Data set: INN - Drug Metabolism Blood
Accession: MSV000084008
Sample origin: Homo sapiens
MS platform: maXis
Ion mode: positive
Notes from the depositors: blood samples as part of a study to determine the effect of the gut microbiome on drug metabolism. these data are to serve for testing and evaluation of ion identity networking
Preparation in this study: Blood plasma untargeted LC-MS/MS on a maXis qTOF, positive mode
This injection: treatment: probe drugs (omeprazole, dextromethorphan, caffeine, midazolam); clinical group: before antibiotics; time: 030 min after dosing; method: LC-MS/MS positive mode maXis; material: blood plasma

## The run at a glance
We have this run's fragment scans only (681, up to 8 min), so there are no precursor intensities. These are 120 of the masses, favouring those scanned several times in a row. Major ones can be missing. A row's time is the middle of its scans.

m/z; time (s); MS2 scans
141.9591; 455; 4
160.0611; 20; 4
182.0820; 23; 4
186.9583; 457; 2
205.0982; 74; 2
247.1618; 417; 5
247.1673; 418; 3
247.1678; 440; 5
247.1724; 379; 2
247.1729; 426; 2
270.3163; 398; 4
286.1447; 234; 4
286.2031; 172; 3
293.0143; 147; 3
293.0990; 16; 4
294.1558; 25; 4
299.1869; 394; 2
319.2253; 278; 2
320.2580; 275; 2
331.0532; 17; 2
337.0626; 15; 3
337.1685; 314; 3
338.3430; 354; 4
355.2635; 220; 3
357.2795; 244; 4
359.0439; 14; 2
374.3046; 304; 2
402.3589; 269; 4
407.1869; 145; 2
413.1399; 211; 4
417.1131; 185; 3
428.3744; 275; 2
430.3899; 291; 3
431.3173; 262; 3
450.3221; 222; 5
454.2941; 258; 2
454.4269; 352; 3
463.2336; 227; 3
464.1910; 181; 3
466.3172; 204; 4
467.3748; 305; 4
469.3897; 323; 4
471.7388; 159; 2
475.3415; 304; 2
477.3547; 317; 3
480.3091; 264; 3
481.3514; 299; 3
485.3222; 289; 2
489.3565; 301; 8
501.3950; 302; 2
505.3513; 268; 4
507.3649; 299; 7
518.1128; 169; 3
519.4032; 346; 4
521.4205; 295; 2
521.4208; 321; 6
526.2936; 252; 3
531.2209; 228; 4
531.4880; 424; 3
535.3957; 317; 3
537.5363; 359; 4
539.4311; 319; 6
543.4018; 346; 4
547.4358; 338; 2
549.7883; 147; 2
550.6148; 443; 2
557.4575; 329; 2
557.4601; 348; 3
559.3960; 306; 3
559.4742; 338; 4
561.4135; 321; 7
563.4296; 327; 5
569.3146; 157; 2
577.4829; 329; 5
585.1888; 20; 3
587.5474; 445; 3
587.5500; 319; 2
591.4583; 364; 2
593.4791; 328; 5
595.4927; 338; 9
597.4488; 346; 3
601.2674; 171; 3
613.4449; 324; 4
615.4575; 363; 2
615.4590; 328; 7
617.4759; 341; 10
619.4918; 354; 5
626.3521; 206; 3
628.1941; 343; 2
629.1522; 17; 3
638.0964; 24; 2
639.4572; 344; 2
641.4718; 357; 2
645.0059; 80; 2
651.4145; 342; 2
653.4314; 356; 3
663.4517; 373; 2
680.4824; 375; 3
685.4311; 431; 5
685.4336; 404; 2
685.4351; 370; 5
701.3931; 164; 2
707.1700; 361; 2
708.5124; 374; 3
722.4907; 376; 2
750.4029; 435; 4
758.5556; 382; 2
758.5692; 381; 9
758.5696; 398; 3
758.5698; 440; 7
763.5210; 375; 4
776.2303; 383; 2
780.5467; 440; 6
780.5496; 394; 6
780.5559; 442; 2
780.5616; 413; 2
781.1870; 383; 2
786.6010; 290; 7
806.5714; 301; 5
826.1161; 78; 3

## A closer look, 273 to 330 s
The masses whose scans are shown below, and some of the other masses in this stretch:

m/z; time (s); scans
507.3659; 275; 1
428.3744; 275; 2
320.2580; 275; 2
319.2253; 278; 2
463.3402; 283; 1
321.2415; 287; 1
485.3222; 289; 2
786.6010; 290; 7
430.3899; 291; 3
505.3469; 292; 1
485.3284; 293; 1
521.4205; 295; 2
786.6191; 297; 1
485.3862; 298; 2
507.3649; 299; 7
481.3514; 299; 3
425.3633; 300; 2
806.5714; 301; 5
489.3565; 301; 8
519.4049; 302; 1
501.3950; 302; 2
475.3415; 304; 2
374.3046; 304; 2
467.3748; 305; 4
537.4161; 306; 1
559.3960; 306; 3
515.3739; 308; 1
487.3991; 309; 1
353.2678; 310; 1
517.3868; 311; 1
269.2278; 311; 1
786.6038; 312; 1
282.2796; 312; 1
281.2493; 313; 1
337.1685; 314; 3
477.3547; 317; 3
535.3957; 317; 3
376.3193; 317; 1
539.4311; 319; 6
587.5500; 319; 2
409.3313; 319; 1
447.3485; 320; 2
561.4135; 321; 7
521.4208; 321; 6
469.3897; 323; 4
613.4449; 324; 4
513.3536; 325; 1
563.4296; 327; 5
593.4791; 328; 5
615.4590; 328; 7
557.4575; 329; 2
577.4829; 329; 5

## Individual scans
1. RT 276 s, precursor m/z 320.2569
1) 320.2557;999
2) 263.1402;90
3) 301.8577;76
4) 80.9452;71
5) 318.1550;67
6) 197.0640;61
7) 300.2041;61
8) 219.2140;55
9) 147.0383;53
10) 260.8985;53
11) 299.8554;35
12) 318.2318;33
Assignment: Best ion formula, uncertain: C20H34NO2+. This scan alone may not settle the call.

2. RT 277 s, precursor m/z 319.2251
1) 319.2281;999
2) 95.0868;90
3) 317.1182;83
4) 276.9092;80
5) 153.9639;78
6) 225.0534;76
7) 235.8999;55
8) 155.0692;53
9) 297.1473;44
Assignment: Best ion formula, uncertain: C20H31O3+. This scan alone may not settle the call.

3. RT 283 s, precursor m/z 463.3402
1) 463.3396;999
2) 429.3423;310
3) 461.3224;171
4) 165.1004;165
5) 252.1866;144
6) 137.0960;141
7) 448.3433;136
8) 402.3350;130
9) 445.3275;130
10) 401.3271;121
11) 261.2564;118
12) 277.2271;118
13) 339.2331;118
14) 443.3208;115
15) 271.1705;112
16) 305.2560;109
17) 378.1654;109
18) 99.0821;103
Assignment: Best ion formula, uncertain: C28H47O5+. This scan alone may not settle the call.

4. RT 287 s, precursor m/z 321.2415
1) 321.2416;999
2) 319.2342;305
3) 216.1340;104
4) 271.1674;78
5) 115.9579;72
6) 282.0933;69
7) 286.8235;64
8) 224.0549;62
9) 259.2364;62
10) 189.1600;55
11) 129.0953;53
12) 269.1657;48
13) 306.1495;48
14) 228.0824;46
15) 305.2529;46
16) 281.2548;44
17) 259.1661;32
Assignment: Best ion formula, uncertain: C20H33O3+. This scan alone may not settle the call.

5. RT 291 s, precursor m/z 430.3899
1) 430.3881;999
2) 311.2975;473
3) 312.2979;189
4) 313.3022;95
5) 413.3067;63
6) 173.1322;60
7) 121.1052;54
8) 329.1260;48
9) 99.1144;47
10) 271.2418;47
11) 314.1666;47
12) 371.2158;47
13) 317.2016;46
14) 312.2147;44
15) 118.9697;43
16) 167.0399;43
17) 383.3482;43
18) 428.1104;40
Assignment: Best ion formula, uncertain: C25H52NO4+. This scan alone may not settle the call.
Peak formulas, by exact mass:
- 173.1322: C13H17+
- 311.2975: C20H39O2+
- 383.3482: C24H47O3+ (loss of CH5NO)
- 430.3881: C25H52NO4+ (precursor)

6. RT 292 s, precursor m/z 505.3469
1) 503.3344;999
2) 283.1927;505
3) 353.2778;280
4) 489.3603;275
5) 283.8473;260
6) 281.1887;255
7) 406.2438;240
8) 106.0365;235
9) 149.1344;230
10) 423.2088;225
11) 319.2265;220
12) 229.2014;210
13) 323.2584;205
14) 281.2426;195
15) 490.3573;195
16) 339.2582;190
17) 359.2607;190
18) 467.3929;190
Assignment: Best ion formula, uncertain: C28H50NaO6+. This scan alone may not settle the call.

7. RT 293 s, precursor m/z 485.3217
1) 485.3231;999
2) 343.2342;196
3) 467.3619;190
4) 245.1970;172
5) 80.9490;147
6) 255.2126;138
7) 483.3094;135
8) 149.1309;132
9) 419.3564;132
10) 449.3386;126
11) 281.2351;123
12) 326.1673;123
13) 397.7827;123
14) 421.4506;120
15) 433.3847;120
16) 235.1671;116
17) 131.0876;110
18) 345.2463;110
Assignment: Best ion formula, uncertain: C28H46NaO5+. This ion alone may not settle the call. Some main peaks are unassigned, so the spectrum may be mixed.

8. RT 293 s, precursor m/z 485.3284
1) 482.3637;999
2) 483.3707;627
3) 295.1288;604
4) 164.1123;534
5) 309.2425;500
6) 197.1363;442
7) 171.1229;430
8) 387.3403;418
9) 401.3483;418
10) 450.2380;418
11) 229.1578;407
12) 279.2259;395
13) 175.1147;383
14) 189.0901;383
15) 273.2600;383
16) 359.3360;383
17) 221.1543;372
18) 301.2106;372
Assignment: Best ion formula, uncertain: C28H46NaO5+. This ion alone may not settle the call.

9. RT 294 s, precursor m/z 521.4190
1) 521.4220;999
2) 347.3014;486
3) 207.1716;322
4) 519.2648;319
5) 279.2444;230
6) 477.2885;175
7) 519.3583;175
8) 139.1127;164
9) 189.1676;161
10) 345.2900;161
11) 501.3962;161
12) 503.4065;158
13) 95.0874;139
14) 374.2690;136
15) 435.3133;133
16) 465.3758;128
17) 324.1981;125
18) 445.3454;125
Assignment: Best ion formula, uncertain: C32H57O5+. This scan alone may not settle the call. Some main peaks are unassigned, so the spectrum may be mixed.

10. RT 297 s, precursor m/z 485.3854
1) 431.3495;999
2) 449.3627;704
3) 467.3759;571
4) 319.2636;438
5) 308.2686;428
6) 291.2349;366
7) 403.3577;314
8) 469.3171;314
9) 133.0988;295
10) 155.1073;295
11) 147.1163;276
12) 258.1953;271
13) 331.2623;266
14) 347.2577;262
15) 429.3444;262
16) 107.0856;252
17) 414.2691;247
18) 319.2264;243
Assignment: Neutral losses: H2O to 467.3759, 2 H2O to 449.3627, 3 H2O to 431.3495. Formula candidates: C29H49N4O2+, score 0.31. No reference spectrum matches.

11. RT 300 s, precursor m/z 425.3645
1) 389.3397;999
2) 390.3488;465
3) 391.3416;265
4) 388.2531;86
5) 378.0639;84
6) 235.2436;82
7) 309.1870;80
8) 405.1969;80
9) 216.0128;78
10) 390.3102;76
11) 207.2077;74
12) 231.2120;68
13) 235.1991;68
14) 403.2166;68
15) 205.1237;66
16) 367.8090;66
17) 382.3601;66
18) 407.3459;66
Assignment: C26H49O4+; most likely C26H48O4 as [M+H]+. No structure assigned. This scan alone may not settle the call.
Peak formulas, by exact mass:
- 205.1237: C13H17O2+
- 231.2120: C17H27+
- 235.2436: C17H31+
- 389.3397: C26H45O2+ (loss of 2 H2O)

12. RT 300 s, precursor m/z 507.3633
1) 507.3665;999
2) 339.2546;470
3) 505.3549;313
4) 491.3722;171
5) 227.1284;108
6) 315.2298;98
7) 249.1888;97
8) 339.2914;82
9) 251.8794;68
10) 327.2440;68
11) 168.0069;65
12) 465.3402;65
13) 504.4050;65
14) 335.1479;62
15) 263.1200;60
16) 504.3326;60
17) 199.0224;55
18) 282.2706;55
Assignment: Best ion formula, uncertain: C28H52NaO6+. This scan alone may not settle the call.

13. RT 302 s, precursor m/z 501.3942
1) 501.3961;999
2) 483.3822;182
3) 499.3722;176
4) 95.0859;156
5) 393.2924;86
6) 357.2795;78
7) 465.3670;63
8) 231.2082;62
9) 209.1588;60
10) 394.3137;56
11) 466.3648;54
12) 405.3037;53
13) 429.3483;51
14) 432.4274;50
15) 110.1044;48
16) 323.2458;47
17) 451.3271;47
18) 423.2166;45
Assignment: Best ion formula, uncertain: C32H53O4+. This scan alone may not settle the call.

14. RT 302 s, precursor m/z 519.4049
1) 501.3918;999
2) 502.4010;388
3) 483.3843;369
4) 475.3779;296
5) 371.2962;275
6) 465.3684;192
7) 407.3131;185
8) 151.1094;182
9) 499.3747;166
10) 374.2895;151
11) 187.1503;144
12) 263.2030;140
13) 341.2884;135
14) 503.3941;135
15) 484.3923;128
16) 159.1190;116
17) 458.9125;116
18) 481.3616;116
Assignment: C32H55O5+; most likely C32H54O5 as [M+H]+. No structure assigned. This scan alone may not settle the call.
Peak formulas, by exact mass:
- 187.1503: C14H19+
- 263.2030: C17H27O2+
- 371.2962: C25H39O2+
- 407.3131: C25H43O4+
- 465.3684: C32H49O2+ (loss of 3 H2O)
- 475.3779: C30H51O4+ (loss of C2H4O)
- 483.3843: C32H51O3+ (loss of 2 H2O)
- 501.3918: C32H53O4+ (loss of H2O)

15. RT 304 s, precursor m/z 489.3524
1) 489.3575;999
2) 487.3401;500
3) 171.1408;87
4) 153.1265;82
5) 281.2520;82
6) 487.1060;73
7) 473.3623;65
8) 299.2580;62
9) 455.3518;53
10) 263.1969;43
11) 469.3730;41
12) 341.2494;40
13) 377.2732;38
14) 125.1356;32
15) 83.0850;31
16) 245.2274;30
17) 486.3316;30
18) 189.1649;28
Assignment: Composition C30H49O5+; not identified further. This scan alone may not settle the call.

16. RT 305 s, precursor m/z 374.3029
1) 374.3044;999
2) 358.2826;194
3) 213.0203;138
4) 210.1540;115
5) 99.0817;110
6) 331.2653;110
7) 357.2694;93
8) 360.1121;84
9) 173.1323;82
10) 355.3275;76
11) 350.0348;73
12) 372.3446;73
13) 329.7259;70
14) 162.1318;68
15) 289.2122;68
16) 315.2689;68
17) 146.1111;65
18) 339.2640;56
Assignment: Composition C22H41NNaO2+; not identified further. This ion alone may not settle the call.

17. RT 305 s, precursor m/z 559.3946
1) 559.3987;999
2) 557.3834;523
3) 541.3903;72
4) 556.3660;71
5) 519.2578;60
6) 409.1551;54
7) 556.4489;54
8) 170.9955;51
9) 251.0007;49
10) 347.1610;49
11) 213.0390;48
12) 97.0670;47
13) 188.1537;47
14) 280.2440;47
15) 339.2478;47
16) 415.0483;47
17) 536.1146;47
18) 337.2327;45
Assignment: Best ion formula, uncertain: C32H56NaO6+. This ion alone may not settle the call.

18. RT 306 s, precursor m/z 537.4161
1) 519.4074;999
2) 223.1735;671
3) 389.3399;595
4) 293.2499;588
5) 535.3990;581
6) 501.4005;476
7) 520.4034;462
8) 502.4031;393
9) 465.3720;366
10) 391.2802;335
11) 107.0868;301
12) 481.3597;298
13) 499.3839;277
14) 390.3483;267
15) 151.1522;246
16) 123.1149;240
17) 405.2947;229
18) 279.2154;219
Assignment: Best ion formula, uncertain: C32H57O6+. This scan alone may not settle the call.

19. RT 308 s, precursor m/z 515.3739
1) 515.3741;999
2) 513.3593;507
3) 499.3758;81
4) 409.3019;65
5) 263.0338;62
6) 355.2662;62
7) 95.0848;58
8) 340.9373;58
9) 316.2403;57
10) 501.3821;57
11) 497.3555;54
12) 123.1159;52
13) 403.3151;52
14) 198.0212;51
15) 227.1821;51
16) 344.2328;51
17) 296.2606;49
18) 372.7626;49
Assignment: Best ion formula, uncertain: C30H52NaO5+. This ion alone may not settle the call.

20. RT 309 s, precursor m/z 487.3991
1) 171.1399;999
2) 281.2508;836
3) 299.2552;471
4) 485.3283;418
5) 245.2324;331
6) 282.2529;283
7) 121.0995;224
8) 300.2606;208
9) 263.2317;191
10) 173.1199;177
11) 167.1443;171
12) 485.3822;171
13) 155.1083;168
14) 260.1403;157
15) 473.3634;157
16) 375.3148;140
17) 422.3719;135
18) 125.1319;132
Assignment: Best ion formula, uncertain: C28H55O6+.
Peak formulas, by exact mass:
- 121.0995: C9H13+
- 125.1319: C9H17+
- 155.1083: C9H15O2+
- 167.1443: C11H19O+
- 171.1399: C10H19O2+
- 281.2508: C18H33O2+
- 299.2552: C18H35O3+
- 375.3148: C21H43O5+
Structure candidates for C28H54O6 [M+H]+, most likely first:
- CCCCCCCCC(O)C(CCCCCCCC(=O)O)OC(=O)CC(C)CCCC(C)(C)O: 6%
- CCCCCCCCC(OC(=O)CC(C)CCCC(C)(C)O)C(O)CCCCCCCC(=O)O: 6%
- (5-decanoylperoxy-2,5-dimethylhexan-2-yl) decaneperoxoate, CCCCCCCCCC(=O)OOC(C)(C)CCC(C)(C)OOC(=O)CCCCCCCCC: 4%
- other: 84%

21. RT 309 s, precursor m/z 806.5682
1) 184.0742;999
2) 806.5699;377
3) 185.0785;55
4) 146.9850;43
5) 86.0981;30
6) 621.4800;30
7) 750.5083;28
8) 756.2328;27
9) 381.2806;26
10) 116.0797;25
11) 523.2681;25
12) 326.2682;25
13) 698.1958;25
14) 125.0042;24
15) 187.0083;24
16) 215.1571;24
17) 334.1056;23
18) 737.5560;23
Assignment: C46H81NO8P+; most likely C46H80NO8P as [M+H]+. No structure assigned. Likely class: Glycerophospholipids. This scan alone may not settle the call.
Peak formulas, by exact mass:
- 146.9850: C4H4O4P+
- 806.5699: C46H81NO8P+ (precursor)

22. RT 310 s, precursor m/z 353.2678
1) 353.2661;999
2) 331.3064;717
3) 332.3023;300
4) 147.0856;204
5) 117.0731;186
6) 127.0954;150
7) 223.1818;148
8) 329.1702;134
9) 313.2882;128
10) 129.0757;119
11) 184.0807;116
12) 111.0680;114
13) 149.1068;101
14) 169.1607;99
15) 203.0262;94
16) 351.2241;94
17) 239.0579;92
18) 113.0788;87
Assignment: Composition C19H38NaO4+; not identified further. This ion alone may not settle the call. Some main peaks are unassigned, so the spectrum may be mixed.

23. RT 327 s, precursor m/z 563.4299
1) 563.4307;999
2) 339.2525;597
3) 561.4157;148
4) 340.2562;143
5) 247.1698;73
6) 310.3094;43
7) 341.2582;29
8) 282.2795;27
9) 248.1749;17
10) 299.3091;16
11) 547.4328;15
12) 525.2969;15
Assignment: Best ion formula, uncertain: C32H60NaO6+.

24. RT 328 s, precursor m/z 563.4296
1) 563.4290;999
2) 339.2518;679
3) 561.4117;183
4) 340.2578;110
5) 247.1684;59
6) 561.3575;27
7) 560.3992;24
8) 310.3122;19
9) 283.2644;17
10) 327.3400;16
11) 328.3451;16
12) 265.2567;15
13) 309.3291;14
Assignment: Best ion formula, uncertain: C32H60NaO6+.

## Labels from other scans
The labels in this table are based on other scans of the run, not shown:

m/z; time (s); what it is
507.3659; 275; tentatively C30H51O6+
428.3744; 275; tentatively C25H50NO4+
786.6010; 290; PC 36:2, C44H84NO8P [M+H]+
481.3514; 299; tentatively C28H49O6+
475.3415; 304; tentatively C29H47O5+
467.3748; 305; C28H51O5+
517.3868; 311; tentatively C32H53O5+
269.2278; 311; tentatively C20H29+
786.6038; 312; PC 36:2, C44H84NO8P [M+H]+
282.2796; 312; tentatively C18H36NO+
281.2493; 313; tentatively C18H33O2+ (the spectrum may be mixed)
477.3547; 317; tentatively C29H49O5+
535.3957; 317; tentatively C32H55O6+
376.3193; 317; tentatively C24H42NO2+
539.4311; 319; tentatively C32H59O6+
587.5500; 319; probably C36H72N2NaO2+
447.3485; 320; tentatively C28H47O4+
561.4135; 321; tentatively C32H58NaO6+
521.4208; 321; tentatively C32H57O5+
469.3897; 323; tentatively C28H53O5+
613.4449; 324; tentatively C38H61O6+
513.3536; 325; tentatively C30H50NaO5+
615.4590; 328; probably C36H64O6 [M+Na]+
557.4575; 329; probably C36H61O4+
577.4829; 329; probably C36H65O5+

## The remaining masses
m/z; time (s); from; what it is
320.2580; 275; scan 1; tentatively C20H34NO2+
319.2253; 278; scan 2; tentatively C20H31O3+
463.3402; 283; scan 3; tentatively C28H47O5+
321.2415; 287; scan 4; tentatively C20H33O3+
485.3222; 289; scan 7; tentatively C28H46NaO5+ (the spectrum may be mixed)
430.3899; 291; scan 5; tentatively C25H52NO4+
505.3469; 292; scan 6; tentatively C28H50NaO6+
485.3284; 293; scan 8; tentatively C28H46NaO5+
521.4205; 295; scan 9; tentatively C32H57O5+ (the spectrum may be mixed)
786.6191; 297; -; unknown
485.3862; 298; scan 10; unknown
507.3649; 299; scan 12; tentatively C28H52NaO6+
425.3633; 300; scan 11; probably C26H48O4 [M+H]+
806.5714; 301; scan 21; probably C46H80NO8P [M+H]+
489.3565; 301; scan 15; probably C30H49O5+
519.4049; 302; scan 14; probably C32H54O5 [M+H]+
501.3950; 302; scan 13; tentatively C32H53O4+
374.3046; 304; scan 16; probably C22H41NNaO2+
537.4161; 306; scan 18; tentatively C32H57O6+
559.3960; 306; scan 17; tentatively C32H56NaO6+
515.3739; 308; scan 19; tentatively C30H52NaO5+
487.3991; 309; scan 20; tentatively C28H55O6+
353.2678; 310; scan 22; probably C19H38NaO4+ (the spectrum may be mixed)
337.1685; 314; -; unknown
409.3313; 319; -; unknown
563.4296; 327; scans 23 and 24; tentatively C32H60NaO6+
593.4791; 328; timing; probably [M+H]+ of the molecule that gives 615.4590 (C36H64O6)

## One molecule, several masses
- At 328 s, 2 masses probably come from one molecule, C36H64O6: 615.4590 [M+Na]+ and 593.4791 [M+H]+.